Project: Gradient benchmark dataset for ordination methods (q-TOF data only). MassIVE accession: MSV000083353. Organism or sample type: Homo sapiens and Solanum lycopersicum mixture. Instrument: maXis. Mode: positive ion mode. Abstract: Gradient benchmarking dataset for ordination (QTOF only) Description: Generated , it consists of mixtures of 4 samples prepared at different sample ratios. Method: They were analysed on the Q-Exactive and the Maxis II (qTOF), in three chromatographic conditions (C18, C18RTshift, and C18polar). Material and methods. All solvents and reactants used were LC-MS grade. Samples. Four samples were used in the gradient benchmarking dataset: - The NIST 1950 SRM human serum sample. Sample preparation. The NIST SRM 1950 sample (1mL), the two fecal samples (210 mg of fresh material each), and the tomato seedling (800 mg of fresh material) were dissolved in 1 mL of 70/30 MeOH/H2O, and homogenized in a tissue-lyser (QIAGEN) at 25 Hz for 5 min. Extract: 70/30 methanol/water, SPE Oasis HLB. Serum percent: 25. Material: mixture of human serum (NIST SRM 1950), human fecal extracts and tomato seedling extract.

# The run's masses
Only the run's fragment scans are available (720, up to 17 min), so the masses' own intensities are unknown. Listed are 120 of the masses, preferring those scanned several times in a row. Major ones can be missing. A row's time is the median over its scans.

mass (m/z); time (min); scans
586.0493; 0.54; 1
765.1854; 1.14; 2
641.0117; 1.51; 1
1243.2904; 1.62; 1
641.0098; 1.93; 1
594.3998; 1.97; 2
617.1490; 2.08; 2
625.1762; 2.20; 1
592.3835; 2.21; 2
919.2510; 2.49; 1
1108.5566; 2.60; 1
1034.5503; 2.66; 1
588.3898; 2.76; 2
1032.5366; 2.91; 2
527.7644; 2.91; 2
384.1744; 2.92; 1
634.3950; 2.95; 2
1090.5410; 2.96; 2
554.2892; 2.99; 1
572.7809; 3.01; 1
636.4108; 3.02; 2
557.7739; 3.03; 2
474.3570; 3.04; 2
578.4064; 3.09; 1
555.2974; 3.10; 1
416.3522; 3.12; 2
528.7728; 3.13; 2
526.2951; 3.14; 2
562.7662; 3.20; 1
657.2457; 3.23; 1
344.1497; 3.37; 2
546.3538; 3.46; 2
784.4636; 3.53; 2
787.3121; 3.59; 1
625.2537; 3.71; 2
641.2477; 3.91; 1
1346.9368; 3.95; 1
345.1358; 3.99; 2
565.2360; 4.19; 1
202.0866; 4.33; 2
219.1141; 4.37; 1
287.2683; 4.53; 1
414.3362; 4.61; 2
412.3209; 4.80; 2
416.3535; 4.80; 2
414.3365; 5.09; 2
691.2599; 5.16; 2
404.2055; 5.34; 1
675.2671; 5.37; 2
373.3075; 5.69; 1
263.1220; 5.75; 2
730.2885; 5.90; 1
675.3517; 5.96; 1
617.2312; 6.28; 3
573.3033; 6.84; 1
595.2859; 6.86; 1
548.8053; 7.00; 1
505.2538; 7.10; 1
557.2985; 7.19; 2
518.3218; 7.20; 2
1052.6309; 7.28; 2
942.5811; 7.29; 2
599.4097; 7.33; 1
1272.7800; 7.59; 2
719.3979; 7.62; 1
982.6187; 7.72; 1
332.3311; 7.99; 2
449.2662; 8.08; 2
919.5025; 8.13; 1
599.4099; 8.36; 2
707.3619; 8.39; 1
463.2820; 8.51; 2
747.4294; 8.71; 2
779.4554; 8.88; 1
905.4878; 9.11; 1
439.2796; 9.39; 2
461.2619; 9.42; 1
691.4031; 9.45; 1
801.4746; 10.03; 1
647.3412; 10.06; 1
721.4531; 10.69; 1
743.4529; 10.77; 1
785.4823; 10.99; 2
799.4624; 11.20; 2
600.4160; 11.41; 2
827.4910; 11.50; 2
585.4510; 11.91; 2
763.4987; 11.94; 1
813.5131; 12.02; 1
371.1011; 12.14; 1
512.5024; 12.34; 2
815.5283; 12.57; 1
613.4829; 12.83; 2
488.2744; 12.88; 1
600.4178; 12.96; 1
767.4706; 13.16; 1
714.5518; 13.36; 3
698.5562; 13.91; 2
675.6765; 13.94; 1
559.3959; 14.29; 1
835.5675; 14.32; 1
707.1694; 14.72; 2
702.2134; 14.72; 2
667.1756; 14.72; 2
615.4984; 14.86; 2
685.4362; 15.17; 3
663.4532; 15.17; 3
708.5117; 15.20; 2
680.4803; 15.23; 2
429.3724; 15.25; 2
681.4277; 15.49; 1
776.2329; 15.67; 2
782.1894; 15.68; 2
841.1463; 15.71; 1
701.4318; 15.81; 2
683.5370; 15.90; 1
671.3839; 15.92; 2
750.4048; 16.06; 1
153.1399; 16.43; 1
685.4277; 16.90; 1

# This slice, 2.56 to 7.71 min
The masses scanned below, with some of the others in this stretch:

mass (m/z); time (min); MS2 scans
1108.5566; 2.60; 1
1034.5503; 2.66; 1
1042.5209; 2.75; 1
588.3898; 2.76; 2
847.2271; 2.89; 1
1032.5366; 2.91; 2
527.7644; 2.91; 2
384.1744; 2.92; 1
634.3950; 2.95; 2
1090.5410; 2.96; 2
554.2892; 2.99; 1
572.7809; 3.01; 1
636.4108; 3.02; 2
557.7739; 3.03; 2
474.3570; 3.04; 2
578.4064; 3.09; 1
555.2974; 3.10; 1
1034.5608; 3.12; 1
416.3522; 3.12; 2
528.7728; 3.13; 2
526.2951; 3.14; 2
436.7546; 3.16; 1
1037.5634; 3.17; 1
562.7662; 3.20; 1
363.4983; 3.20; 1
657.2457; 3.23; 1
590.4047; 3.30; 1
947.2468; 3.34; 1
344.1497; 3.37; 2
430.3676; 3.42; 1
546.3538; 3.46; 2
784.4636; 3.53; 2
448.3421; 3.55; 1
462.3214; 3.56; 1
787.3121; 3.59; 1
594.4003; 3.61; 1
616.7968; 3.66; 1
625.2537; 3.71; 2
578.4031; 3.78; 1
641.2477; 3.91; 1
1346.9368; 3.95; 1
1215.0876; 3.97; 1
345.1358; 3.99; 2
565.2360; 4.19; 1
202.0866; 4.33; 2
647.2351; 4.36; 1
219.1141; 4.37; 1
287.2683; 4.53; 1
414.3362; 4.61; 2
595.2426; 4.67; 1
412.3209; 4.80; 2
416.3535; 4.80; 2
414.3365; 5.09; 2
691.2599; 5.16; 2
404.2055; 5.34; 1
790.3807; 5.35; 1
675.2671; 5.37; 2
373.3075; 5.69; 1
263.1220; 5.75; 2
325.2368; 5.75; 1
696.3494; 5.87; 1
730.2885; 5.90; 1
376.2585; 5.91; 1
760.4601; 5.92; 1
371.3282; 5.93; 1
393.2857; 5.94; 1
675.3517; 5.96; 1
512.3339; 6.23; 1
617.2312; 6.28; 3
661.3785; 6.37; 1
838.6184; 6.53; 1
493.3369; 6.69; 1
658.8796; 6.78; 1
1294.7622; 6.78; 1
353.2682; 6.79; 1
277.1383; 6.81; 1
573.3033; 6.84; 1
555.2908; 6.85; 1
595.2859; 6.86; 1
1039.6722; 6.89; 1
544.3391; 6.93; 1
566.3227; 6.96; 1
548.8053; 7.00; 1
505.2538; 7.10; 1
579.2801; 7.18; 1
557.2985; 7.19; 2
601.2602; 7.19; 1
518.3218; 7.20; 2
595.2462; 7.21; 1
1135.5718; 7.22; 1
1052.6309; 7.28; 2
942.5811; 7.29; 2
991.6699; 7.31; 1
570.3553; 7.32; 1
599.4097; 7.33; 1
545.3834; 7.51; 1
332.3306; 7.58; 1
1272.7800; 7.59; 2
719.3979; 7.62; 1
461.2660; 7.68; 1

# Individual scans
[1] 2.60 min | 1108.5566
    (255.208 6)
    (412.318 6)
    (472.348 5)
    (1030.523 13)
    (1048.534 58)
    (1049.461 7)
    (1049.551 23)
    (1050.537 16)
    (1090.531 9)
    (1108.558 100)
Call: Tentative composition C52H86NO24+. Another ion of the same compound would help confirm this. Estimated probability 0.52.
Annotated peaks: 1030.523 C50H80NO21+ loss of C2H6O3 | 1048.534 C50H82NO22+ loss of C2H4O2 | 1049.551 C51H85O22+ loss of CHNO2 | 1108.558 C52H86NO24+ precursor

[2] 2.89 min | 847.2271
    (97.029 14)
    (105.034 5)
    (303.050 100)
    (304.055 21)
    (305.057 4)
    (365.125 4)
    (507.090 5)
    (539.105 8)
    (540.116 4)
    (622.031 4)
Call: [M+H]+ of C39H42O21; a weak lead is CC1OC(OCC2OC(Oc3c(-c4ccc(O)c(O)c4)oc4cc(O)cc(O)c4c3=O)C(OC3OCC(O)(COC(=O)c4ccccc4)C3O)C(O)C2O)C(O)C(O)C1O or something close to it. Estimated probability 0.51. Class: Flavonoids.
Structure candidates for C39H42O21 [M+H]+, most likely first: CC1OC(OCC2OC(Oc3c(-c4ccc(O)c(O)c4)oc4cc(O)cc(O)c4c3=O)C(OC3OCC(O)(COC(=O)c4ccccc4)C3O)C(O)C2O)C(O)C(O)C1O: 0.42 | not listed: 0.58
Annotated peaks: 97.029 C5H5O2+ | 105.034 C7H5O+ | 303.050 C15H11O7+ | 507.090 C26H19O11+ | 539.105 C23H23O15+

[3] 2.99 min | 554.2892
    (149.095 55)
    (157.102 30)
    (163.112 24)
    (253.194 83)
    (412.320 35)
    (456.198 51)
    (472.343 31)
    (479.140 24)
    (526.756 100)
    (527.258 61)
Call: Fragments with one fitting formula: 163.112 C11H15O+, 157.102 C12H13+. No confident formula. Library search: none.

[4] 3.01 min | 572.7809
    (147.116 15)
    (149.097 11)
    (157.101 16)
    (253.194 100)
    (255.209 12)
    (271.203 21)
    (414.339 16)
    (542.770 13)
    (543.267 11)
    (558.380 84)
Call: Precursor loses CH2O to 542.770. Fragments with one fitting formula: 157.101 C12H13+. No confident formula. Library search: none.

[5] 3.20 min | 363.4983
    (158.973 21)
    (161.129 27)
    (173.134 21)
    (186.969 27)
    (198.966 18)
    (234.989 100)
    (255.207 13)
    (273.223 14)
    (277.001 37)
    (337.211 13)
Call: Fragments with one fitting formula: 161.129 C7H17N2O2+. No confident formula. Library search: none.

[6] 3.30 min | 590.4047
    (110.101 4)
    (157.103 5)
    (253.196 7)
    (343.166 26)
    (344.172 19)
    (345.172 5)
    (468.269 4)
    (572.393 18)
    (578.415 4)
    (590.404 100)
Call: Tentative composition C34H56NO7+.

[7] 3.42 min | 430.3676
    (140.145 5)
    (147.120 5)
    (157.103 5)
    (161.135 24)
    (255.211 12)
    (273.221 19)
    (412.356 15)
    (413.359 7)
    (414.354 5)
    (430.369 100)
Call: Tentative composition C28H48NO2+. A better scan would help confirm this.

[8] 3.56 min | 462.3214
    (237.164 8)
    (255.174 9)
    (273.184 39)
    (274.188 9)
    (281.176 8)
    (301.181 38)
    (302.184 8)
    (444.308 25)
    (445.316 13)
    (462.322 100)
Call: Tentative composition C27H44NO5+. A better scan would help confirm this.

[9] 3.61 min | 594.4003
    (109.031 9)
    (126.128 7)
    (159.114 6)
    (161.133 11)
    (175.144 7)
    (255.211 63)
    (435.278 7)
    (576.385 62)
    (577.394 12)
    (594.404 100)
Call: Fragments with one fitting formula: 161.133 C12H17+, 126.128 C8H16N+. No confident formula. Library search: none.

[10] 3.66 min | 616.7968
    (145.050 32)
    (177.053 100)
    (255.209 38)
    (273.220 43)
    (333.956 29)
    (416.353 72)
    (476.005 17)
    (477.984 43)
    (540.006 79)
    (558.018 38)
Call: Fragments with one fitting formula: 145.050 C6H9O4+. No confident formula. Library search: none.

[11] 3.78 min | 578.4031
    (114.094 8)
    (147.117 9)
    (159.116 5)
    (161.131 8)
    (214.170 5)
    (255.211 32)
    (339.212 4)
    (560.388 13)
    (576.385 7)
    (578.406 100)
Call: Tentative composition C33H56NO7+. A better scan would help confirm this.

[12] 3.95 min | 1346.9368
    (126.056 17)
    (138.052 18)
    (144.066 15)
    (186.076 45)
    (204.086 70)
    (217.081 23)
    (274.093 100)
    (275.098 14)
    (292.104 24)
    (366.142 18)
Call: Fragments with one fitting formula: 144.066 C6H10NO3+. No confident formula. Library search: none.

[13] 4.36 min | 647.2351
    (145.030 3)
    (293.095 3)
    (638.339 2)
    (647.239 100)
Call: Tentative composition C36H36N2NaO8+. Another ion of the same compound would help confirm this.

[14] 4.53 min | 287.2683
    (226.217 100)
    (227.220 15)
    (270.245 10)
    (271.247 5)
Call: Formula candidates: C16H35N2O2+, score 0.50. The first would be C16H34N2O2 as [M+H]+. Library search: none.

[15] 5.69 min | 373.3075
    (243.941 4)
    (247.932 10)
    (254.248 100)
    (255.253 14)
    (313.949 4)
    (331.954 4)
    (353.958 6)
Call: Tentative composition C20H41N2O4+. A better scan would help confirm this. Estimated probability 0.60.
Structure candidates for C20H40N2O4 [M+H]+, most likely first: CCCCCCCCCCCCCC(=O)NCCN(CCO)CC(=O)O: 0.21 | not listed: 0.79
Annotated peaks: 254.248 C16H32NO+

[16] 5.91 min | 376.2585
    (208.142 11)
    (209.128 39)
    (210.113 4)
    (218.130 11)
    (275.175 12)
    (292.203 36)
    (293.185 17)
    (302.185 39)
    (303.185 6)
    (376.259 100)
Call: [M+H]+ of C21H33N3O3; a weak lead is CC(C)(C)C(=O)Nc1cc(NC(=O)C(C)(C)C)cc(NC(=O)C(C)(C)C)c1 or something close to it. Estimated probability 0.52. Class: Benzene and substituted derivatives.
Structure candidates for C21H33N3O3 [M+H]+, most likely first: CC(C)(C)C(=O)Nc1cc(NC(=O)C(C)(C)C)cc(NC(=O)C(C)(C)C)c1: 0.40 | not listed: 0.60
Annotated peaks: 209.128 C11H17N2O2+ | 210.113 C11H16NO3+ | 218.130 C14H18O2+• | 275.175 C16H23N2O2+ | 292.203 C16H26N3O2+ loss of C5H8O | 302.185 C17H24N3O2+ loss of C4H10O | 376.259 C21H34N3O3+ precursor

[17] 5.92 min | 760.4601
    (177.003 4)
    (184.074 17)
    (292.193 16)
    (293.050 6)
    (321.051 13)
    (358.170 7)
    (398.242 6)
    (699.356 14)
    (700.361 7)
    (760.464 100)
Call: No confident formula. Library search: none.

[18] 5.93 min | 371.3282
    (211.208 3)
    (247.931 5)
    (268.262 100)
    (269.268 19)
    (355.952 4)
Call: Tentative composition C21H43N2O3+. A better scan would help confirm this.

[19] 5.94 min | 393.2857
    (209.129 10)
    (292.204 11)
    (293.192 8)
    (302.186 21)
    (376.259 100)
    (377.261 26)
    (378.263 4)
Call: Comes out with scan 16, and together they fit one molecule, C21H33N3O3, as [M+H]+ there and [M+NH4]+ here. [M+NH4]+ of C21H33N3O3; a weak lead is CC(C)(C)C(=O)Nc1cc(NC(=O)C(C)(C)C)cc(NC(=O)C(C)(C)C)c1 or something close to it. Estimated probability 0.52. Class: Benzene and substituted derivatives.
Structure candidates for C21H33N3O3 [M+NH4]+, most likely first: CC(C)(C)C(=O)Nc1cc(NC(=O)C(C)(C)C)cc(NC(=O)C(C)(C)C)c1: 0.39 | N-[3,5-bis(2-methylbutanoylamino)phenyl]-2-methylbutanamide, CCC(C)C(=O)Nc1cc(NC(=O)C(C)CC)cc(NC(=O)C(C)CC)c1: 0.05 | not listed: 0.56
Annotated peaks: 209.129 C11H17N2O2+ | 292.204 C18H28O3+• | 376.259 C21H34N3O3+ loss of NH3

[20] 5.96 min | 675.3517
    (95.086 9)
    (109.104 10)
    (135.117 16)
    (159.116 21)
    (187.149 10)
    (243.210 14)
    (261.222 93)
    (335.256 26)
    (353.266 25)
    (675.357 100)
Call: Fragments with one fitting formula: 135.117 C10H15+, 95.086 C7H11+. No confident formula. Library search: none.

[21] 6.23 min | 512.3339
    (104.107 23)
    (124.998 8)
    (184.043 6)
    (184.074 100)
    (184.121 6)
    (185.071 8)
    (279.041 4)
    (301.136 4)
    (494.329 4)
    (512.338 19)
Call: A weak lead: LPC 16:0;O, C24H50NO8P, [M+H]+. Estimated probability 0.97.
Annotated peaks: 104.107 C5H14NO+ | 184.074 C5H15NO4P+ | 512.338 C24H51NO8P+ precursor

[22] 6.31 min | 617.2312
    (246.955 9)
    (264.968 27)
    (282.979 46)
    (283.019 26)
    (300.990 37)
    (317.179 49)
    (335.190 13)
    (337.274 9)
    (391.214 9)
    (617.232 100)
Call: Formula candidates: C26H41N4O9S2+, score 0.10. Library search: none.

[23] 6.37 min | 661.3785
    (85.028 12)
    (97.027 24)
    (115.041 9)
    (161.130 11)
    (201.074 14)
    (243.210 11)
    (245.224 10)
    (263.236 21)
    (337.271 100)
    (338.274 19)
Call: Tentative composition C33H57O13+. A better scan would help confirm this.

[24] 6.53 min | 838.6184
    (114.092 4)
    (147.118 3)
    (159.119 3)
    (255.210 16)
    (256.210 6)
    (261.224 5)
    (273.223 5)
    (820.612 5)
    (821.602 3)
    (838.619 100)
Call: Tentative composition C51H84NO8+.

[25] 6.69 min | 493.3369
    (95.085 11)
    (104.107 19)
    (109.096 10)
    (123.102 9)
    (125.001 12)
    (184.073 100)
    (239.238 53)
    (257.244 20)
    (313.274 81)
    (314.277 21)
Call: Precursor loses C6H12O6 to 313.274. Fragments with one fitting formula: 104.107 C5H14NO+. Often a marker: 104.107 (choline); isomers are possible. No confident formula. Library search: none.

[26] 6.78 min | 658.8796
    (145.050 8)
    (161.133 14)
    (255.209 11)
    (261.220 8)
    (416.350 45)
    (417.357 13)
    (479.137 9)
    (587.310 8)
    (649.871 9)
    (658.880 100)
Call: Fragments with one fitting formula: 161.133 C12H17+. No confident formula. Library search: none.

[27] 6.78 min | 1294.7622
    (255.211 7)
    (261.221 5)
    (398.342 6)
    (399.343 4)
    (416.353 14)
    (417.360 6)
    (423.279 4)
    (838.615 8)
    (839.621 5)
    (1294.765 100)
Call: No confident formula. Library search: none.

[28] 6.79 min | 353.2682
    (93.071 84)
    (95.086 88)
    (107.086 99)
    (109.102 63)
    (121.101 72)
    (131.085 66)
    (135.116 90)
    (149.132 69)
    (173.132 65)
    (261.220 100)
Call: C21H37O4+; most likely C21H36O4 as [M+H]+. No structure assigned. Estimated probability 0.93.
Annotated peaks: 93.071 C7H9+ | 95.086 C7H11+ | 107.086 C8H11+ | 109.102 C8H13+ | 121.101 C9H13+ | 131.085 C10H11+ | 149.132 C11H17+ | 173.132 C13H17+

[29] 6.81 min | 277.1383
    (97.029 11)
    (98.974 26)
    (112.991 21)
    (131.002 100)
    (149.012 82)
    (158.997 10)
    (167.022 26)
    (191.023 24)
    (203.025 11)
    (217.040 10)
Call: Likely calcium adduct ion: CaC11H27NO2S+. Estimated probability 0.58.

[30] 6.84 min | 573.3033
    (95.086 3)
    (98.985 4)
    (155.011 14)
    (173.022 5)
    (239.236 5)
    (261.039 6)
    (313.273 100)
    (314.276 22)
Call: Likely the lipid LPI 16:0 (C25H49O12P, [M+H]+). Estimated probability 0.90.
Annotated peaks: 155.011 C3H8O5P+ | 173.022 C3H10O6P+ | 261.039 C13H9O6+ | 313.273 C19H37O3+

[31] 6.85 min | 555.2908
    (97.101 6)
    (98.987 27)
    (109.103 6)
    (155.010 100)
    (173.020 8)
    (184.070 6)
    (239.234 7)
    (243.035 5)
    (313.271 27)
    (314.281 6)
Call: Comes out with scan 30, and the two masses fit one molecule, C25H49O12P, as [M+H]+ there and [M+H-H2O]+ here. Likely the lipid LPI 16:0 (C25H49O12P, [M+H-H2O]+). A better scan would help confirm this. Estimated probability 0.70.
Annotated peaks: 97.101 C7H13+ | 155.010 C3H8O5P+ | 173.020 C3H10O6P+

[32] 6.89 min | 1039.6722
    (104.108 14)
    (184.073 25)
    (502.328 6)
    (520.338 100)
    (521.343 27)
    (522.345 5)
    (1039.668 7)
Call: Tentative composition C52H101N2O14P2+. Some main peaks are unassigned, so the spectrum may be mixed.

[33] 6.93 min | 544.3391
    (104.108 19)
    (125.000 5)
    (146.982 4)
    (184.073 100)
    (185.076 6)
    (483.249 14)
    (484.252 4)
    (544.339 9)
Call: Likely the lipid LPC 20:4 (C28H50NO7P, [M+H]+). Estimated probability 0.88.
Annotated peaks: 104.108 C5H14NO+ | 125.000 C2H6O4P+ | 184.073 C5H15NO4P+ | 544.339 C28H51NO7P+ precursor

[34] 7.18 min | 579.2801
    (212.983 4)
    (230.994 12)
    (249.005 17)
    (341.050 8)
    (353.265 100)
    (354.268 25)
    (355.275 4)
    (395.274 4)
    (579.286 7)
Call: A weak lead: SQMG 16:0, C25H48O11S, [M+Na]+. Estimated probability 0.60.
Annotated peaks: 230.994 C6H8NaO6S+ | 249.005 C6H10NaO7S+ | 341.050 C9H18NaO10S+ | 353.265 C19H38NaO4+ | 579.286 C25H48NaO11S+ precursor

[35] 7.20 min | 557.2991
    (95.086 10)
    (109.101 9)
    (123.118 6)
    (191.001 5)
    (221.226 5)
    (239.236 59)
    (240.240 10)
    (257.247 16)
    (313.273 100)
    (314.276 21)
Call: Comes out with scan 34, and the two masses fit one molecule, C25H48O11S, as [M+Na]+ there and [M+H]+ here. A weak lead: SQMG 16:0, C25H48O11S, [M+H]+. Estimated probability 0.66.
Annotated peaks: 95.086 C7H11+ | 109.101 C8H13+ | 123.118 C9H15+ | 191.001 C6H7O5S+ | 221.226 C16H29+ | 239.236 C16H31O+ | 257.247 C16H33O2+ | 313.273 C19H37O3+

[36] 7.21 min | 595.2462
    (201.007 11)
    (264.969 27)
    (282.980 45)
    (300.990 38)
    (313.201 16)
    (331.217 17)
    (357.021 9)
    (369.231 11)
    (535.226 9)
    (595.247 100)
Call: Precursor loses C2H4O2 to 535.226. No confident formula. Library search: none.

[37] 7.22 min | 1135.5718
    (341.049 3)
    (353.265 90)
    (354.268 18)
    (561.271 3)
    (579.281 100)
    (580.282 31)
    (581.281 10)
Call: Elutes with scan 34, and together they fit one molecule, C25H48O11S, as [M+Na]+ there and [2M+Na]+ here. The ion is then C50H96NaO22S2+.

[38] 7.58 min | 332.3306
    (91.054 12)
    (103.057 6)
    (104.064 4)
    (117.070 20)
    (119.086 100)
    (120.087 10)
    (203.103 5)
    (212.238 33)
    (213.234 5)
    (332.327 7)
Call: [M]+ of C23H42N; a weak lead is dodecyl-[(4-ethylphenyl)methyl]-dimethylazanium, CCCCCCCCCCCC[N+](C)(C)Cc1ccc(CC)cc1 or something close to it. Estimated probability 0.59.
Annotated peaks: 91.054 C7H7+ | 117.070 C9H9+ | 119.086 C9H11+ | 212.238 C14H30N+ | 332.327 C23H42N+ precursor

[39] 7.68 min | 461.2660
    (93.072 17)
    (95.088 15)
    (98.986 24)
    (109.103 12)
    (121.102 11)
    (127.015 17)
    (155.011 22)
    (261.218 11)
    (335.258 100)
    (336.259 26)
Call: [M+H]+ of C23H41O7P; a weak lead is CCC=CCC=CCC=CCCCCCCCC(=O)OCC(O)COP(=O)(O)OCC or something close to it. Estimated probability 0.52. Class: Glycerophospholipids.
Structure candidates for C23H41O7P [M+H]+, most likely first: CCC=CCC=CCC=CCCCCCCCC(=O)OCC(O)COP(=O)(O)OCC: 0.31 | CCC=CCC=CCC=CCCCCCCCC(=O)OC(CO)COP(=O)(O)OCC (in silico): 0.04 | not listed: 0.65
Annotated peaks: 121.102 C9H13+ | 127.015 C2H8O4P+ | 155.011 C3H8O5P+ | 335.258 C21H35O3+

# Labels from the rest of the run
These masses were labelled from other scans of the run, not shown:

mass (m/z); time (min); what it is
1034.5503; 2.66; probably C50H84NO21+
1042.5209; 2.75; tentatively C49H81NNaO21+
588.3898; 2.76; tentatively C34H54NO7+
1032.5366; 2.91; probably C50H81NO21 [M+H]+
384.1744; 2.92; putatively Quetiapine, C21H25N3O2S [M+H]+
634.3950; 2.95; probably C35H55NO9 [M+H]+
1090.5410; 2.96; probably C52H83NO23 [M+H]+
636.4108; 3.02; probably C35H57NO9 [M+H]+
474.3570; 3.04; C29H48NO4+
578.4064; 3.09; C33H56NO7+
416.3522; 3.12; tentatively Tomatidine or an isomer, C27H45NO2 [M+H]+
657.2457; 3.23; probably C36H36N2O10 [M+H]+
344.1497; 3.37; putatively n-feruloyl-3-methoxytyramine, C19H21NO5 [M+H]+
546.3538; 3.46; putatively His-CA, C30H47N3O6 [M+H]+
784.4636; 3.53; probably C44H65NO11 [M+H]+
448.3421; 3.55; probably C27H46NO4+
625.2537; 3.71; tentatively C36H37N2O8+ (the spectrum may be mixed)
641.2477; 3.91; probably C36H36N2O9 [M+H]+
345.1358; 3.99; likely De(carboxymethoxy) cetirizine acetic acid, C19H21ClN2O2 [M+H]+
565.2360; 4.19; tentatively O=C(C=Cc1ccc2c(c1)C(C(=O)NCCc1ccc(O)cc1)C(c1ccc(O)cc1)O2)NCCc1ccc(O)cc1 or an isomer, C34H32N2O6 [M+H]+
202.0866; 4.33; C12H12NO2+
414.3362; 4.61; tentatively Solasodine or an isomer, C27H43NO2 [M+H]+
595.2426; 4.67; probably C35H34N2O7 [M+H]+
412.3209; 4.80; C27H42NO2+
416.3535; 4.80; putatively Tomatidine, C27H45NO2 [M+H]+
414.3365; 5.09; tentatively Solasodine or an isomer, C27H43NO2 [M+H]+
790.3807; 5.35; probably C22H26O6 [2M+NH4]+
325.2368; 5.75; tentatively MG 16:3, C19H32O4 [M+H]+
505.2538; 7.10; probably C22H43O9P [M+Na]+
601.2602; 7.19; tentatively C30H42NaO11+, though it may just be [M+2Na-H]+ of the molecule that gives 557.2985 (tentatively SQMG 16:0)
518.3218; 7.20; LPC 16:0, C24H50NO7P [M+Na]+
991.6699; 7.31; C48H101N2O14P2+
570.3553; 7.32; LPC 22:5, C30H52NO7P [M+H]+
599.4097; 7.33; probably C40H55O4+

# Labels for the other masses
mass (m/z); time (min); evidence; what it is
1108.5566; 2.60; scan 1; tentatively C52H86NO24+
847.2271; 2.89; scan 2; tentatively CC1OC(OCC2OC(Oc3c(-c4ccc(O)c(O)c4)oc4cc(O)cc(O)c4c3=O)C(OC3OCC(O)(COC(=O)c4ccccc4)C3O)C(O)C2O)C(O)C(O)C1O or an isomer, C39H42O21 [M+H]+
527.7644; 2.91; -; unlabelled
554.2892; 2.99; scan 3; unlabelled
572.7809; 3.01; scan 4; unlabelled
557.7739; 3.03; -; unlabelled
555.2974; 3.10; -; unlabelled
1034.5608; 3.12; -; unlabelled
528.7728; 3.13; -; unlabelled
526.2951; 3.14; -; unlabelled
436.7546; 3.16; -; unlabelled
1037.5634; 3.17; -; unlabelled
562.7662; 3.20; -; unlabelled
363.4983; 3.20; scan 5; unlabelled
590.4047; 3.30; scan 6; tentatively C34H56NO7+
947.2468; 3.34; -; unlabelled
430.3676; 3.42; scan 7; tentatively C28H48NO2+
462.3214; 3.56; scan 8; tentatively C27H44NO5+
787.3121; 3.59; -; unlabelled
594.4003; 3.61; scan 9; unlabelled
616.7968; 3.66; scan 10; unlabelled
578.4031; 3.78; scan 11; tentatively C33H56NO7+
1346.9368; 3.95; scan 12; unlabelled
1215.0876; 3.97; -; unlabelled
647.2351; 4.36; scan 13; tentatively C36H36N2NaO8+
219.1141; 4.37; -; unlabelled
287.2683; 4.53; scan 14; unlabelled
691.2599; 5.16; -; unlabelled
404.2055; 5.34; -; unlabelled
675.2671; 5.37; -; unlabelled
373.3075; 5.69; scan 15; tentatively C20H41N2O4+
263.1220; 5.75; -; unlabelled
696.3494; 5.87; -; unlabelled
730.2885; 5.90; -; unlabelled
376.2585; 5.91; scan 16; tentatively CC(C)(C)C(=O)Nc1cc(NC(=O)C(C)(C)C)cc(NC(=O)C(C)(C)C)c1 or an isomer, C21H33N3O3 [M+H]+, usually a lab contaminant
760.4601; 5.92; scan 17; unlabelled
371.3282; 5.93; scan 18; tentatively C21H43N2O3+
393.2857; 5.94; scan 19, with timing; probably [M+NH4]+ of the molecule that gives 376.2585 (C21H33N3O3), usually a lab contaminant
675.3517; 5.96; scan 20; unlabelled
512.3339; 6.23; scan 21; tentatively LPC 16:0;O, C24H50NO8P [M+H]+
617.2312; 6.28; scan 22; unlabelled
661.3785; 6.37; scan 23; tentatively C33H57O13+
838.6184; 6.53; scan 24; tentatively C51H84NO8+
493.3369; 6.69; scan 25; unlabelled
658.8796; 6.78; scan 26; unlabelled
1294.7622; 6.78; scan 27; unlabelled
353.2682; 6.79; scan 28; probably C21H36O4 [M+H]+
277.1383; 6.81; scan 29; probably a calcium adduct ion
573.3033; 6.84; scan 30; likely LPI 16:0, C25H49O12P [M+H]+
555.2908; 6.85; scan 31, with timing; probably [M+H-H2O]+ of the molecule that gives 573.3033 (likely LPI 16:0)
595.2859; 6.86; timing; probably [M+Na]+ of the molecule that gives 573.3033 (likely LPI 16:0)
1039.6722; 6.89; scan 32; tentatively C52H101N2O14P2+ (the spectrum may be mixed)
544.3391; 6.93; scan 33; likely LPC 20:4, C28H50NO7P [M+H]+
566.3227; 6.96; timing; probably [M+Na]+ of the molecule that gives 544.3391 (likely LPC 20:4)
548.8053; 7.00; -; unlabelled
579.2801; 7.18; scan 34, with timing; probably [M+Na]+ of the molecule that gives 557.2985 (tentatively SQMG 16:0)
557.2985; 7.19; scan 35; tentatively SQMG 16:0, C25H48O11S [M+H]+
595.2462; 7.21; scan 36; unlabelled
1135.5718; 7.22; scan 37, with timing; probably [2M+Na]+ of the molecule that gives 557.2985 (tentatively SQMG 16:0)
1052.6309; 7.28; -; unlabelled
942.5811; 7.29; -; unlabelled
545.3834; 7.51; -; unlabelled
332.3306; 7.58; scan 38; tentatively dodecyl-[(4-ethylphenyl)methyl]-dimethylazanium or an isomer, C23H42N [M]+, usually a lab contaminant
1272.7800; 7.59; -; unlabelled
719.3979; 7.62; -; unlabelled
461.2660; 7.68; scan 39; tentatively CCC=CCC=CCC=CCCCCCCCC(=O)OCC(O)COP(=O)(O)OCC or an isomer, C23H41O7P [M+H]+

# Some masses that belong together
- At 5.91 min, 2 masses probably come from one molecule, tentatively CC(C)(C)C(=O)Nc1cc(NC(=O)C(C)(C)C)cc(NC(=O)C(C)(C)C)c1 or an isomer (C21H33N3O3), usually a lab contaminant: 376.2585 [M+H]+ and 393.2857 [M+NH4]+.
- At 6.84 min, 3 masses probably come from one molecule, likely LPI 16:0 (C25H49O12P): 573.3033 [M+H]+, 595.2859 [M+Na]+ and 555.2908 [M+H-H2O]+.
- At 6.93 min, 2 masses probably come from one molecule, likely LPC 20:4 (C28H50NO7P): 544.3391 [M+H]+ and 566.3227 [M+Na]+.
- At 7.19 min, 3 masses probably come from one molecule, tentatively SQMG 16:0 (C25H48O11S): 557.2985 [M+H]+, 579.2801 [M+Na]+ and 1135.5718 [2M+Na]+.